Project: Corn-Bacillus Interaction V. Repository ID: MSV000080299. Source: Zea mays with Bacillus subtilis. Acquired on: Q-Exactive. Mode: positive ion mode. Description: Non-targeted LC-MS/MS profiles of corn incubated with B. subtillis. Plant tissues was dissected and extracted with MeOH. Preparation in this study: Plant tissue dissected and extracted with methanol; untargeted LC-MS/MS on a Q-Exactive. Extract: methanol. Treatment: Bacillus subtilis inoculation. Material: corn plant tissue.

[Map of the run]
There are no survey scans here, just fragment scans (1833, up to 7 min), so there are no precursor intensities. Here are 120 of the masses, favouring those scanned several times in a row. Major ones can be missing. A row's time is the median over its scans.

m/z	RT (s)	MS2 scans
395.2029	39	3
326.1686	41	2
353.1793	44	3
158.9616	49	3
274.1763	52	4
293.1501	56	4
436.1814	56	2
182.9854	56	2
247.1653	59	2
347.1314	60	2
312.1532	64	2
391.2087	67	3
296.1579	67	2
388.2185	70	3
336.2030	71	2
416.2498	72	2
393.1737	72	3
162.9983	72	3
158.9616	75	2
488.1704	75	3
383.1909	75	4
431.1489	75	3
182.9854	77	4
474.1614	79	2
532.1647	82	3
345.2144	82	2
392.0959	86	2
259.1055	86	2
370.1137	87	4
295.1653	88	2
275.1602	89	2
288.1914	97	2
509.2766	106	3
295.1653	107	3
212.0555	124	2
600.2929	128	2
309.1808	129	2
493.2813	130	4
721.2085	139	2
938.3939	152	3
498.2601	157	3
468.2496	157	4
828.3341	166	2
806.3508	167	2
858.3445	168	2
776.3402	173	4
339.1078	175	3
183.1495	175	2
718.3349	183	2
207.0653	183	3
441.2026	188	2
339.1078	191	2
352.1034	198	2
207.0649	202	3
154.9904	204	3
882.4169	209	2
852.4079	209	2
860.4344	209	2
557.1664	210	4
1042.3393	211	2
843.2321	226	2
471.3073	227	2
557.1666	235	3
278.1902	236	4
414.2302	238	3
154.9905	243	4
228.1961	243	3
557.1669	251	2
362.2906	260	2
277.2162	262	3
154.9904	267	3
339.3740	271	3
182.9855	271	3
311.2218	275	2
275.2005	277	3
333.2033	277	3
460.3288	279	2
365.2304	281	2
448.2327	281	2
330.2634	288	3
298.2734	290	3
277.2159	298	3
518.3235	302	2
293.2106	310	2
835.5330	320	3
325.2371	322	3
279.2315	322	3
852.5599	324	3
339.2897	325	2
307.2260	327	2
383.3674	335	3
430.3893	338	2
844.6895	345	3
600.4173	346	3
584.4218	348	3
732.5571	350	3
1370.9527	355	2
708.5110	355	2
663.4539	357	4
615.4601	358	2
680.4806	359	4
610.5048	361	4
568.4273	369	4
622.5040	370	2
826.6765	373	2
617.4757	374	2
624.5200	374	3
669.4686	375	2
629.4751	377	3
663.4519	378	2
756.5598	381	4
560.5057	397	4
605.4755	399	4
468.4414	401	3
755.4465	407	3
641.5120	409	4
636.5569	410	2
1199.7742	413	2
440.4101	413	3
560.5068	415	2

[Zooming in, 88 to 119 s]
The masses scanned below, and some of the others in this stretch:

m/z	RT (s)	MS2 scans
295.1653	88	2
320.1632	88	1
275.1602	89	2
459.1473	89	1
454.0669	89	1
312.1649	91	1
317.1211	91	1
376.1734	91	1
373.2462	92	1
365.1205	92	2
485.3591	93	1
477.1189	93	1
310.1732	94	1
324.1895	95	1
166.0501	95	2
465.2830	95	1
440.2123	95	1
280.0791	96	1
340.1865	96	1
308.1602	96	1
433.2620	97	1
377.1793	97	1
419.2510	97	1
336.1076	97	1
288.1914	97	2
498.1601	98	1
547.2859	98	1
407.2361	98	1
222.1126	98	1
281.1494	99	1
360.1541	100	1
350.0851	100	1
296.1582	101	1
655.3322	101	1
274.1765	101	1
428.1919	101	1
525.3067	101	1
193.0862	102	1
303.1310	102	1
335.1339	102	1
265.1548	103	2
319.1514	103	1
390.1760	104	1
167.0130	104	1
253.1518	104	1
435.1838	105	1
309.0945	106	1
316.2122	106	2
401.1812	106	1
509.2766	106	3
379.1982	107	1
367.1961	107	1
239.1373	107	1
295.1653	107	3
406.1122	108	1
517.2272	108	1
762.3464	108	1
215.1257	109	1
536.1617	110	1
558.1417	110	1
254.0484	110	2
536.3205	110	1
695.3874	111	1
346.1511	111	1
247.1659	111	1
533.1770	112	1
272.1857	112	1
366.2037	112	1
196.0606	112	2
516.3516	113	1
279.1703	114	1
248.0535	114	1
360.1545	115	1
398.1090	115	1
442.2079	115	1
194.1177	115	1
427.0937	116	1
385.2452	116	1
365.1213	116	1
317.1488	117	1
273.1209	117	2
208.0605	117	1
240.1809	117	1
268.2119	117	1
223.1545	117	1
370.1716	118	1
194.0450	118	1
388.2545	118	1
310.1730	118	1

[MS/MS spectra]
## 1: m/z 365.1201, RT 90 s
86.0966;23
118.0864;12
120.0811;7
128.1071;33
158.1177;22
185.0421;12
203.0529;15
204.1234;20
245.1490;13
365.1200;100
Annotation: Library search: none. Formula: undetermined. Fragments with one fitting formula: 120.0811 C8H10N+, 118.0864 C5H12NO2+, 86.0966 C5H12N+.

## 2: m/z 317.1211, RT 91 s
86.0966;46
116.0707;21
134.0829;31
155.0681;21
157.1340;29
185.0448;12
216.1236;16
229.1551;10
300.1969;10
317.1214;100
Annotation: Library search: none. Formula: undetermined. Mass differences fit C6H10O5 to 155.0681. Fragments with one fitting formula: 116.0707 C5H10NO2+, 86.0966 C5H12N+.

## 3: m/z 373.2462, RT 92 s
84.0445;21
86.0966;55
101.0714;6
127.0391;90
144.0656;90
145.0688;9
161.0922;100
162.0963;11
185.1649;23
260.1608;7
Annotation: C17H33N4O5+; most likely C17H32N4O5 as [M+H]+. No structure assigned.
Peak assignments:
- m/z 84.0445 C4H6NO+
- m/z 86.0966 C5H12N+
- m/z 101.0714 C4H9N2O+
- m/z 127.0391 C6H7O3+
- m/z 144.0656 C6H10NO3+
- m/z 161.0922 C6H13N2O3+
- m/z 185.1649 C10H21N2O+
- m/z 260.1608 C11H22N3O4+

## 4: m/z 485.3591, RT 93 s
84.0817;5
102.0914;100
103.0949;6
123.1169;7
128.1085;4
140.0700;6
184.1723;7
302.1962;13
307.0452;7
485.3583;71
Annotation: Likely CC1(C)CC(OC(=O)CCC(=O)OC2CC(C)(C)N(CCO)C(C)(C)C2)CC(C)(C)N1CCO (C26H48N2O6, [M+H]+). Likely class: Piperidines.
Peak assignments:
- m/z 84.0817 C5H10N+ tetrahydropyridinium (piperidine type)
- m/z 102.0914 C5H12NO+
- m/z 123.1169 C9H15+
- m/z 140.0700 C7H10NO2+
- m/z 302.1962 C15H28NO5+ from *OC(=O)CCC(=O)OC1CC(C)(C)N(CCO)C(C)(C)C1
- m/z 485.3583 C26H49N2O6+ (precursor)
Structure candidates for C26H48N2O6 [M+H]+, most likely first:
- CC1(C)CC(OC(=O)CCC(=O)OC2CC(C)(C)N(CCO)C(C)(C)C2)CC(C)(C)N1CCO 71%
- CCON1C(C)(C)CC(OC(=O)CCC(=O)OC2CC(C)(C)N(OCC)C(C)(C)C2)CC1(C)C 4%
- not listed 25%

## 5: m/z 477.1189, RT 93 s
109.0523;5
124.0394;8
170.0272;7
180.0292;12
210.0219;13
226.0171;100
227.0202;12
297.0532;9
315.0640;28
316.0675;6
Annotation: C18H25N2O11S+; most likely C18H24N2O11S as [M+H]+. No structure assigned.
Peak assignments:
- m/z 124.0394 C6H6NO2+
- m/z 170.0272 C7H8NO2S+
- m/z 180.0292 C8H6NO4+
- m/z 210.0219 C9H8NO3S+
- m/z 226.0171 C9H8NO4S+
- m/z 297.0532 C12H13N2O5S+
- m/z 315.0640 C12H15N2O6S+

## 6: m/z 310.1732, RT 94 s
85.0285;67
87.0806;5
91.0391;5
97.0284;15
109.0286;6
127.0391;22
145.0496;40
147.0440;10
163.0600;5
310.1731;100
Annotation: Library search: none. Formula: undetermined. Fragments with one fitting formula: 91.0391 C3H7O3+, 85.0285 C4H5O2+.

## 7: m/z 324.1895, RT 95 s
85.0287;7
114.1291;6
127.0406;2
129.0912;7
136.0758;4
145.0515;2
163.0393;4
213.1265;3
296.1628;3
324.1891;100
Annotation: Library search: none. Formula: undetermined. Fragments with one fitting formula: 85.0287 C4H5O2+.

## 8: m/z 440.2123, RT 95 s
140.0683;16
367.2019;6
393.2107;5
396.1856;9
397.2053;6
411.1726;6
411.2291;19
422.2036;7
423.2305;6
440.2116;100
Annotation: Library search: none. Formula: undetermined. Mass differences fit H2O to 422.2036, HNCO to 397.2053.

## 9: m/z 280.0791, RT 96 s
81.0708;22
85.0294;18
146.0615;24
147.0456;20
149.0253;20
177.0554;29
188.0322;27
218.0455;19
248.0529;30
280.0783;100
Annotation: Ion formula probably C11H15NNaO6+.
Peak assignments:
- m/z 81.0708 C6H9+
- m/z 85.0294 C4H5O2+
- m/z 177.0554 C10H9O3+
- m/z 188.0322 C8H7NNaO3+ loss of C3H8O3
- m/z 248.0529 C10H11NNaO5+ loss of CH4O
- m/z 280.0783 C11H15NNaO6+ (precursor)

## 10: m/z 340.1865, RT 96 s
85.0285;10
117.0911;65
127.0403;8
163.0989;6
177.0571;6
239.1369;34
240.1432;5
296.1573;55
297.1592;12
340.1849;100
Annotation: C14H27N3NaO5+; most likely C14H27N3O5 as [M+Na]+. No structure assigned. This ion alone may not settle the call.
Peak assignments:
- m/z 85.0285 C4H5O2+
- m/z 117.0911 C6H13O2+
- m/z 239.1369 C10H20N2NaO3+
- m/z 296.1573 C12H23N3NaO4+ loss of C2H4O
- m/z 340.1849 C14H27N3NaO5+ (precursor)

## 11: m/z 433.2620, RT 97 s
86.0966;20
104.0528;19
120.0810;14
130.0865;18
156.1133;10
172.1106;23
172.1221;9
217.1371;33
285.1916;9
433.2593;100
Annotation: Possibly a dimer of the ion at 217.1371. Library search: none. Formula: undetermined. Fragments with one fitting formula: 120.0810 C8H10N+, 86.0966 C5H12N+.

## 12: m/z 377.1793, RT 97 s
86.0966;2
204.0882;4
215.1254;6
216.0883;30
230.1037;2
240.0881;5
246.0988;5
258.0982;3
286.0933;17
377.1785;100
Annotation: Ion formula probably C15H30NaO9+. A better scan would help confirm this.

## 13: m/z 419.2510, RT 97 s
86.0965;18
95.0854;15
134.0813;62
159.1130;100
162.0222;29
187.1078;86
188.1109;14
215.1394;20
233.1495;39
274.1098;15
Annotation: Ion formula probably C18H35N4O7+.
Peak assignments:
- m/z 86.0965 C5H12N+
- m/z 95.0854 C7H11+
- m/z 134.0813 C5H12NO3+
- m/z 159.1130 C7H15N2O2+
- m/z 187.1078 C8H15N2O3+
- m/z 215.1394 C10H19N2O3+
- m/z 233.1495 C10H21N2O4+

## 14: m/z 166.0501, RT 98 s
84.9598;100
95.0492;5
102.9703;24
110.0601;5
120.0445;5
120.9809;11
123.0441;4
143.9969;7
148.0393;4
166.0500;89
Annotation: Probably not a sample metabolite as such: calcium adduct ion, CaC2H12N3O3+.

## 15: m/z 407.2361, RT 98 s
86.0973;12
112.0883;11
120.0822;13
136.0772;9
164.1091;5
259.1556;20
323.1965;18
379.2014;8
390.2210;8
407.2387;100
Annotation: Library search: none. Formula: undetermined. Fragments with one fitting formula: 86.0973 C5H12N+.

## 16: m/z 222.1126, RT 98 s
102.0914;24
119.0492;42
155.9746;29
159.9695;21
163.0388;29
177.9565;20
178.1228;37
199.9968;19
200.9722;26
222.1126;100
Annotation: Composition C12H16NO3+; not identified further.

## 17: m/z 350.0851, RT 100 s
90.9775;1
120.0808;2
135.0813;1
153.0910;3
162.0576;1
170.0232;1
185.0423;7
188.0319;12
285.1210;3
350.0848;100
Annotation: C14H17NNaO8+; most likely C14H17NO8 as [M+Na]+. No structure assigned. A better scan would help confirm this.
Peak assignments:
- m/z 120.0808 C8H10N+
- m/z 135.0813 C9H11O+
- m/z 153.0910 C9H13O2+
- m/z 185.0423 C6H10NaO5+
- m/z 188.0319 C8H7NNaO3+
- m/z 350.0848 C14H17NNaO8+ (precursor)
Structure candidates for C14H17NO8 [M+Na]+, most likely first:
- HBOA + O-Hex, O=C1Nc2ccccc2OC1OC1OC(CO)C(O)C(O)C1O 31%
- O=C1Oc2ccccc2NC1OC1OC(CO)C(O)C(O)C1O 5%
- not listed 64%

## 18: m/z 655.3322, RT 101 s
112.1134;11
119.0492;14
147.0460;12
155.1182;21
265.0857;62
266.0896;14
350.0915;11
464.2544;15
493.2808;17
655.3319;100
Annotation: C34H47N4O9+; most likely C34H46N4O9 as [M+H]+. No structure assigned.
Peak assignments:
- m/z 119.0492 C8H7O+
- m/z 155.1182 C8H15N2O+
- m/z 265.0857 C17H13O3+
- m/z 350.0915 C22H12N3O2+
- m/z 464.2544 C27H34N3O4+
- m/z 493.2808 C28H37N4O4+
- m/z 655.3319 C34H47N4O9+ (precursor)

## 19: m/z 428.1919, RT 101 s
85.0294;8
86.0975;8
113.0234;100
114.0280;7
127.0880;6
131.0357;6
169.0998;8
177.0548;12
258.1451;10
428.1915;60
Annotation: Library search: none. Formula: undetermined. Fragments with one fitting formula: 113.0234 C5H5O3+, 86.0975 C5H12N+, 85.0294 C4H5O2+.

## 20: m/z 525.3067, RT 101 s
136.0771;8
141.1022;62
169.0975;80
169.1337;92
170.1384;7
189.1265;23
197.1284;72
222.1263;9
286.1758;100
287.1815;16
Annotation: C29H41N4O5+; most likely C29H40N4O5 as [M+H]+. No structure assigned. A better scan would help confirm this.
Peak assignments:
- m/z 141.1022 C7H13N2O+
- m/z 169.0975 C8H13N2O2+
- m/z 169.1337 C9H17N2O+
- m/z 197.1284 C10H17N2O2+
- m/z 286.1758 C13H24N3O4+
Structure candidates for C29H40N4O5 [M+H]+, most likely first:
- COc1cc(C=CC(=O)N(CCCNCCCCNCCCN)C(=O)C=Cc2ccc(O)cc2)ccc1O 12%
- COc1cc(C=CC(=O)N2CCCCNCCCNC(c3ccc(O)cc3)CC(=O)NCCC2)ccc1O (in silico) 6%
- not listed 82%

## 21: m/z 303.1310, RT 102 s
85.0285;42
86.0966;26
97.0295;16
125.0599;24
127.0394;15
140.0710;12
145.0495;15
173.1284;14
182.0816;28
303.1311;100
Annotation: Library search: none. Formula: undetermined. Fragments with one fitting formula: 140.0710 C7H10NO2+, 127.0394 C6H7O3+, 86.0966 C5H12N+, 85.0285 C4H5O2+.

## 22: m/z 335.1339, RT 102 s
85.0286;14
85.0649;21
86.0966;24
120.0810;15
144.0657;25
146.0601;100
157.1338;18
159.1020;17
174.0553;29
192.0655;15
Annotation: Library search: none. Formula: undetermined. Mass differences fit C6H8O6 to 159.1020. Fragments with one fitting formula: 159.1020 C8H15O3+, 157.1338 C8H17N2O+, 144.0657 C6H10NO3+, 120.0810 C8H10N+, 86.0966 C5H12N+, 85.0286 C4H5O2+.

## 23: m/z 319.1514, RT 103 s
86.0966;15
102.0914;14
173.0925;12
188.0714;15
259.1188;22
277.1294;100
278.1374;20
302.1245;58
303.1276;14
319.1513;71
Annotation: Ion formula probably C14H19N6O3+. A better scan would help confirm this.
Peak assignments:
- m/z 86.0966 C5H12N+
- m/z 102.0914 C5H12NO+
- m/z 173.0925 C7H13N2O3+
- m/z 188.0714 C11H10NO2+
- m/z 259.1188 C13H15N4O2+ loss of CH4N2O
- m/z 277.1294 C13H17N4O3+ loss of CH2N2
- m/z 278.1374 C13H18N4O3+•
- m/z 302.1245 C14H16N5O3+ loss of NH3
- m/z 319.1513 C14H19N6O3+ (precursor)

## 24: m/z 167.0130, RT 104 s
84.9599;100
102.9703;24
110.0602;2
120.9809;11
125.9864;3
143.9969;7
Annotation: Likely inorganic or metal-containing ion.

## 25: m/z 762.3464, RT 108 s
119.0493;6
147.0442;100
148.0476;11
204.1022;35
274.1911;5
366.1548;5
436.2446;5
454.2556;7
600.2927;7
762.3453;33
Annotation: C37H52N3O14+; most likely C37H51N3O14 as [M+H]+. No structure assigned.
Peak assignments:
- m/z 119.0493 C8H7O+
- m/z 147.0442 C9H7O2+
- m/z 204.1022 C12H14NO2+
- m/z 274.1911 C16H24N3O+
- m/z 366.1548 C18H24NO7+
- m/z 436.2446 C22H34N3O6+
- m/z 454.2556 C22H36N3O7+
- m/z 600.2927 C31H42N3O9+
- m/z 762.3453 C37H52N3O14+ (precursor)
Structure candidates for C37H51N3O14 [M+H]+, most likely first:
- O=C(C=Cc1ccc(OC2OC(CO)C(O)C(O)C2O)cc1)NCCCCNCCCNC(=O)C=Cc1ccc(OC2OC(CO)C(O)C(O)C2O)cc1 (in silico) 13%
- not listed 87%

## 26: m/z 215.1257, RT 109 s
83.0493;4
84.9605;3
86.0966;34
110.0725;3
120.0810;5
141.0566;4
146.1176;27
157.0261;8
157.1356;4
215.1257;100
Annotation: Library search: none. Formula: undetermined. Fragments with one fitting formula: 120.0810 C8H10N+, 86.0966 C5H12N+.

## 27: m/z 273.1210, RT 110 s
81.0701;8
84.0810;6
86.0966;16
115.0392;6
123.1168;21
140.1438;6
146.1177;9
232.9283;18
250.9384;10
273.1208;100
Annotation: Ion formula probably C13H18N2NaO3+. This ion alone may not settle the call.
Peak assignments:
- m/z 81.0701 C6H9+
- m/z 84.0810 C5H10N+
- m/z 86.0966 C5H12N+
- m/z 115.0392 C5H7O3+
- m/z 123.1168 C9H15+
- m/z 146.1177 C7H16NO2+
- m/z 273.1208 C13H18N2NaO3+ (precursor)

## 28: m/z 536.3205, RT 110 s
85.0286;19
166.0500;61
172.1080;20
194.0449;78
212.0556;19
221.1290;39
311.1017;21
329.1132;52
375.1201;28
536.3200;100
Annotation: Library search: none. Formula: undetermined. Fragments with one fitting formula: 85.0286 C4H5O2+.

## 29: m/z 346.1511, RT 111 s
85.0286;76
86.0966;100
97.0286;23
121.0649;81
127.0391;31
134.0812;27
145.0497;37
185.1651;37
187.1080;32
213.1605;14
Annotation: Ion formula probably C15H24NO8+. A better scan would help confirm this.
Peak assignments:
- m/z 85.0286 C4H5O2+
- m/z 97.0286 C5H5O2+
- m/z 121.0649 C8H9O+
- m/z 127.0391 C6H7O3+
- m/z 145.0497 C6H9O4+

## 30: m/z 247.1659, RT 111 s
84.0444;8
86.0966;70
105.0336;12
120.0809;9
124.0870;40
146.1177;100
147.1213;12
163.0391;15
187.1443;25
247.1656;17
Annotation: Ion formula probably C11H23N2O4+. Likely class: Carboxylic acids and derivatives.
Peak assignments:
- m/z 84.0444 C4H6NO+
- m/z 86.0966 C5H12N+
- m/z 105.0336 C7H5O+
- m/z 120.0809 C8H10N+
- m/z 146.1177 C7H16NO2+
- m/z 187.1443 C9H19N2O2+ loss of C2H4O2
- m/z 247.1656 C11H23N2O4+ (precursor)

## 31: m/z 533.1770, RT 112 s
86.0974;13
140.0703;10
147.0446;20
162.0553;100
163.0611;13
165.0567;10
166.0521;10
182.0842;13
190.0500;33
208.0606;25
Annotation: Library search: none. Formula candidates: C25H29N2O11+ 0.14. Fragments with one fitting formula: 86.0974 C5H12N+.

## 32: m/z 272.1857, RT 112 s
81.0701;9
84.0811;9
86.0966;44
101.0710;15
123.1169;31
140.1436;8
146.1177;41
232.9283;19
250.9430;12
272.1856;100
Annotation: Ion formula probably C14H26NO4+.
Peak assignments:
- m/z 81.0701 C6H9+
- m/z 84.0811 C5H10N+
- m/z 86.0966 C5H12N+
- m/z 123.1169 C9H15+
- m/z 140.1436 C9H18N+
- m/z 146.1177 C7H16NO2+
- m/z 272.1856 C14H26NO4+ (precursor)
Structure candidates for C14H25NO4 [M+H]+, most likely first:
- CC1(C)CC(OC(=O)CCCC(=O)O)CC(C)(C)N1 23%
- COC(=O)CCC(=O)OC1CC(C)(C)NC(C)(C)C1 4%
- not listed 73%

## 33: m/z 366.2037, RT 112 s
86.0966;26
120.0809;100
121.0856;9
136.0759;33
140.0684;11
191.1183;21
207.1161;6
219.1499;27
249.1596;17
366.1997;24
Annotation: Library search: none. Formula: undetermined. Fragments with one fitting formula: 120.0809 C8H10N+, 86.0966 C5H12N+.

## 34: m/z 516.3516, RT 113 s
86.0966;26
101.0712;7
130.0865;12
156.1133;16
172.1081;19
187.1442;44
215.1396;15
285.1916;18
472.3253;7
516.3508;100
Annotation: C23H46N7O6+; most likely C23H45N7O6 as [M+H]+. No structure assigned.
Peak assignments:
- m/z 86.0966 C5H12N+
- m/z 101.0712 C4H9N2O+
- m/z 130.0865 C6H12NO2+
- m/z 156.1133 C7H14N3O+
- m/z 172.1081 C7H14N3O2+
- m/z 187.1442 C9H19N2O2+
- m/z 215.1396 C10H19N2O3+
- m/z 285.1916 C13H25N4O3+
- m/z 472.3253 C21H42N7O5+ loss of C2H4O
- m/z 516.3508 C23H46N7O6+ (precursor)

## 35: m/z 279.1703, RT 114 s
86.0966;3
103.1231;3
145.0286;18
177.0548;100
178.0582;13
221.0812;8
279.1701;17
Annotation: Tentatively Feruloylcadaverine, COc1cc(C=CC(=O)NCCCCCN)ccc1O (C15H22N2O3, [M+H]+). Likely class: Cinnamic acids and derivatives.
Peak assignments:
- m/z 145.0286 C9H5O2+
- m/z 177.0548 C10H9O3+
- m/z 279.1701 C15H23N2O3+ (precursor)
Structure candidates for C15H22N2O3 [M+H]+, most likely first:
- Feruloylcadaverine, COc1cc(C=CC(=O)NCCCCCN)ccc1O 68%
- not listed 32%

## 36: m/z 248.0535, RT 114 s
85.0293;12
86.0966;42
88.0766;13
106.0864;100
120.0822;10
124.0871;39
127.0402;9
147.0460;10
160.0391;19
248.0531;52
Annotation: Composition C10H11NNaO5+; not identified further. This ion alone may not settle the call. Much of the strong signal is not assigned to this ion.

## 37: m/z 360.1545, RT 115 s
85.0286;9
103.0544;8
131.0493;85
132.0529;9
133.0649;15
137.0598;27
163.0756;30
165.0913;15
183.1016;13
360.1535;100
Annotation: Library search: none. Formula candidates: C18H22N3O5+ 0.42. Fragments with one fitting formula: 103.0544 C8H7+, 85.0286 C4H5O2+.

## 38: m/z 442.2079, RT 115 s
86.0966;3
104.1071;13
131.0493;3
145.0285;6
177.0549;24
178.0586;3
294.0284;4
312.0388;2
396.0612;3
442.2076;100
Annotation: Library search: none. Formula: undetermined. Fragments with one fitting formula: 104.1071 C5H14NO+, 86.0966 C5H12N+.

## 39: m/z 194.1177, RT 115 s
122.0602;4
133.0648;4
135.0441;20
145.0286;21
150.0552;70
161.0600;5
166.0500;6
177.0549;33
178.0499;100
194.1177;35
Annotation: Ion formula probably C11H16NO2+. Much of the strong signal is not assigned to this ion.

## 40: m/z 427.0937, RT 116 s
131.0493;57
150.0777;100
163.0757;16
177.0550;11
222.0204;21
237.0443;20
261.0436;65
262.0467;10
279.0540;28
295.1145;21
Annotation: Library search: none. Formula: undetermined.

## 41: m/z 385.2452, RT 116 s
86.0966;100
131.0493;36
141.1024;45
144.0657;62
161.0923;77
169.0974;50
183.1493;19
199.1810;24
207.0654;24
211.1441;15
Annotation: C18H33N4O5+; most likely C18H32N4O5 as [M+H]+. No structure assigned. Likely class: Polypeptides. A better scan would help confirm this.
Peak assignments:
- m/z 86.0966 C5H12N+
- m/z 131.0493 C9H7O+
- m/z 141.1024 C7H13N2O+
- m/z 144.0657 C6H10NO3+
- m/z 161.0923 C6H13N2O3+
- m/z 169.0974 C8H13N2O2+
- m/z 183.1493 C10H19N2O+
- m/z 199.1810 C11H23N2O+
- m/z 211.1441 C11H19N2O2+
Structure candidates for C18H32N4O5 [M+H]+, most likely first:
- CC(C)CC(NC(=O)C1CCCN1C(=O)C(N)C(C)C)C(=O)NCC(=O)O (in silico) 12%
- CCC(C)C(NC(=O)C1CCCN1C(=O)C(N)C(C)C)C(=O)NCC(=O)O (in silico) 3%
- not listed 85%

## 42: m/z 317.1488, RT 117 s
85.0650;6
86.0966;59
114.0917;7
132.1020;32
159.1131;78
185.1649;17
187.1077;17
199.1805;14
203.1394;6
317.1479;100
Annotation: Ion formula probably C15H22N2NaO4+. This ion alone may not settle the call.
Peak assignments:
- m/z 85.0650 C5H9O+
- m/z 86.0966 C5H12N+
- m/z 114.0917 C6H12NO+
- m/z 132.1020 C6H14NO2+
- m/z 159.1131 C7H15N2O2+
- m/z 187.1077 C8H15N2O3+
- m/z 203.1394 C9H19N2O3+
- m/z 317.1479 C15H22N2NaO4+ (precursor)

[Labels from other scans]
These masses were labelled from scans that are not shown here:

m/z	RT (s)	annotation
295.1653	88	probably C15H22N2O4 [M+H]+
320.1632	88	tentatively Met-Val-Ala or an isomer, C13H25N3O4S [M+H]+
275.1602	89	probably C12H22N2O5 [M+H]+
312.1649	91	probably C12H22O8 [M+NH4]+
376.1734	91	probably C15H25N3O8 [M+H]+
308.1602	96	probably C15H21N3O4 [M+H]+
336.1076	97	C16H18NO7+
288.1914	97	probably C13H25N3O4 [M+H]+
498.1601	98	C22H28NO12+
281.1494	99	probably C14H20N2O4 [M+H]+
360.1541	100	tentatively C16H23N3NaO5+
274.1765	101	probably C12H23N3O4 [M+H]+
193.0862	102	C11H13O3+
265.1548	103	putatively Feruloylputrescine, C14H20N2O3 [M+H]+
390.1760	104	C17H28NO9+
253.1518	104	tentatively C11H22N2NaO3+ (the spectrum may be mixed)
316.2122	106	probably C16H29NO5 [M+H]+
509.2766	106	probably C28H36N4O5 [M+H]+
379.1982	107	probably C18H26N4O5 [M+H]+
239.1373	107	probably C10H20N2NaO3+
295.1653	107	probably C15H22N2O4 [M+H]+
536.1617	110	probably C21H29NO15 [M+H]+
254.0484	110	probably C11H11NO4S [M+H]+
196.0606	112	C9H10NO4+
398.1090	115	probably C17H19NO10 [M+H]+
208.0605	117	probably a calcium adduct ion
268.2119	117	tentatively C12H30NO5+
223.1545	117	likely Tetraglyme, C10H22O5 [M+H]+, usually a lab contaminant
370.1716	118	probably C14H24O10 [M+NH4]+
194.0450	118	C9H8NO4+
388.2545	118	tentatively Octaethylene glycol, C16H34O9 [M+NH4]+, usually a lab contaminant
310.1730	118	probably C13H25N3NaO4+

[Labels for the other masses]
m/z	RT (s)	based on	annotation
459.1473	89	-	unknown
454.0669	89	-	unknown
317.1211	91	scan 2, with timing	probably [M+Na]+ of the molecule that gives 312.1649 (C12H22O8)
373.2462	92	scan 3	probably C17H32N4O5 [M+H]+
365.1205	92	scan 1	unknown
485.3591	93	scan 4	likely CC1(C)CC(OC(=O)CCC(=O)OC2CC(C)(C)N(CCO)C(C)(C)C2)CC(C)(C)N1CCO, C26H48N2O6 [M+H]+, usually a lab contaminant
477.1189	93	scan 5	probably C18H24N2O11S [M+H]+
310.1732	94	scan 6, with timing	probably [M+Na]+ of the molecule that gives 288.1914 (C13H25N3O4)
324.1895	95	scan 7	unknown
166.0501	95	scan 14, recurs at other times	probably a calcium adduct ion (perhaps background, or a peak's tail)
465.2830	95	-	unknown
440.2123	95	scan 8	unknown
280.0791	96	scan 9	tentatively C11H15NNaO6+
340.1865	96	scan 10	probably C14H27N3O5 [M+Na]+
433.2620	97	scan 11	unknown
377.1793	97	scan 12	tentatively C15H30NaO9+
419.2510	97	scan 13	tentatively C18H35N4O7+
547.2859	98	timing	probably [M+Na]+ of the molecule that gives 525.3067 (C29H40N4O5)
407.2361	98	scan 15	unknown
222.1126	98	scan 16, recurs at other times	probably C12H16NO3+ (perhaps background, or a peak's tail)
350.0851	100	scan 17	probably C14H17NO8 [M+Na]+
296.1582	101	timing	probably [M+Na]+ of the molecule that gives 274.1765 (C12H23N3O4)
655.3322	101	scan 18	probably C34H46N4O9 [M+H]+
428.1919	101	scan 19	unknown
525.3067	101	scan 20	probably C29H40N4O5 [M+H]+
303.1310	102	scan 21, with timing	probably [M+Na]+ of the molecule that gives 281.1494 (C14H20N2O4)
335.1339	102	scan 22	unknown
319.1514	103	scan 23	tentatively C14H19N6O3+
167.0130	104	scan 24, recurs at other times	probably an inorganic or metal-containing ion (perhaps background, or a peak's tail)
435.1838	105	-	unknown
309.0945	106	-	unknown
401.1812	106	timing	probably [M+Na]+ of the molecule that gives 379.1982 (C18H26N4O5)
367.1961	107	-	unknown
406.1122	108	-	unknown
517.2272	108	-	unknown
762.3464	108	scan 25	probably C37H51N3O14 [M+H]+
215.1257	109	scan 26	unknown
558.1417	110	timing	probably [M+Na]+ of the molecule that gives 536.1617 (C21H29NO15)
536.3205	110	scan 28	unknown
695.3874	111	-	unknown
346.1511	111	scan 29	tentatively C15H24NO8+
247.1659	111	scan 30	tentatively C11H23N2O4+
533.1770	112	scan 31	unknown
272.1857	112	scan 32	tentatively C14H26NO4+
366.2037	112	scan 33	unknown
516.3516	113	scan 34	probably C23H45N7O6 [M+H]+
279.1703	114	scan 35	tentatively Feruloylcadaverine, C15H22N2O3 [M+H]+
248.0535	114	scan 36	probably C10H11NNaO5+ (the spectrum may be mixed)
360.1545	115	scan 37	unknown
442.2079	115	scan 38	unknown
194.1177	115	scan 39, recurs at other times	tentatively C11H16NO2+ (the spectrum may be mixed) (perhaps background, or a peak's tail)
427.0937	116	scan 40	unknown
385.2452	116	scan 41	probably C18H32N4O5 [M+H]+
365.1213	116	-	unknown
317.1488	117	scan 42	tentatively C15H22N2NaO4+
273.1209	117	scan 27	tentatively C13H18N2NaO3+
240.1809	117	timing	probably [M+NH4]+ of the molecule that gives 223.1545 (likely Tetraglyme), usually a lab contaminant

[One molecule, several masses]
- At 91 s, 2 masses probably come from one molecule, C12H22O8: 312.1649 [M+NH4]+ and 317.1211 [M+Na]+.
- At 97 s, 2 masses probably come from one molecule, C13H25N3O4: 288.1914 [M+H]+ and 310.1732 [M+Na]+.
- At 99 s, 2 masses probably come from one molecule, C14H20N2O4: 281.1494 [M+H]+ and 303.1310 [M+Na]+.
- At 101 s, 2 masses probably come from one molecule, C12H23N3O4: 274.1765 [M+H]+ and 296.1582 [M+Na]+.
- At 101 s, 2 masses probably come from one molecule, C29H40N4O5: 525.3067 [M+H]+ and 547.2859 [M+Na]+.
- At 107 s, 2 masses probably come from one molecule, C18H26N4O5: 379.1982 [M+H]+ and 401.1812 [M+Na]+.
- At 110 s, 2 masses probably come from one molecule, C21H29NO15: 536.1617 [M+H]+ and 558.1417 [M+Na]+.
- At 117 s, 2 masses probably come from one molecule, likely Tetraglyme (C10H22O5), usually a lab contaminant: 223.1545 [M+H]+ and 240.1809 [M+NH4]+.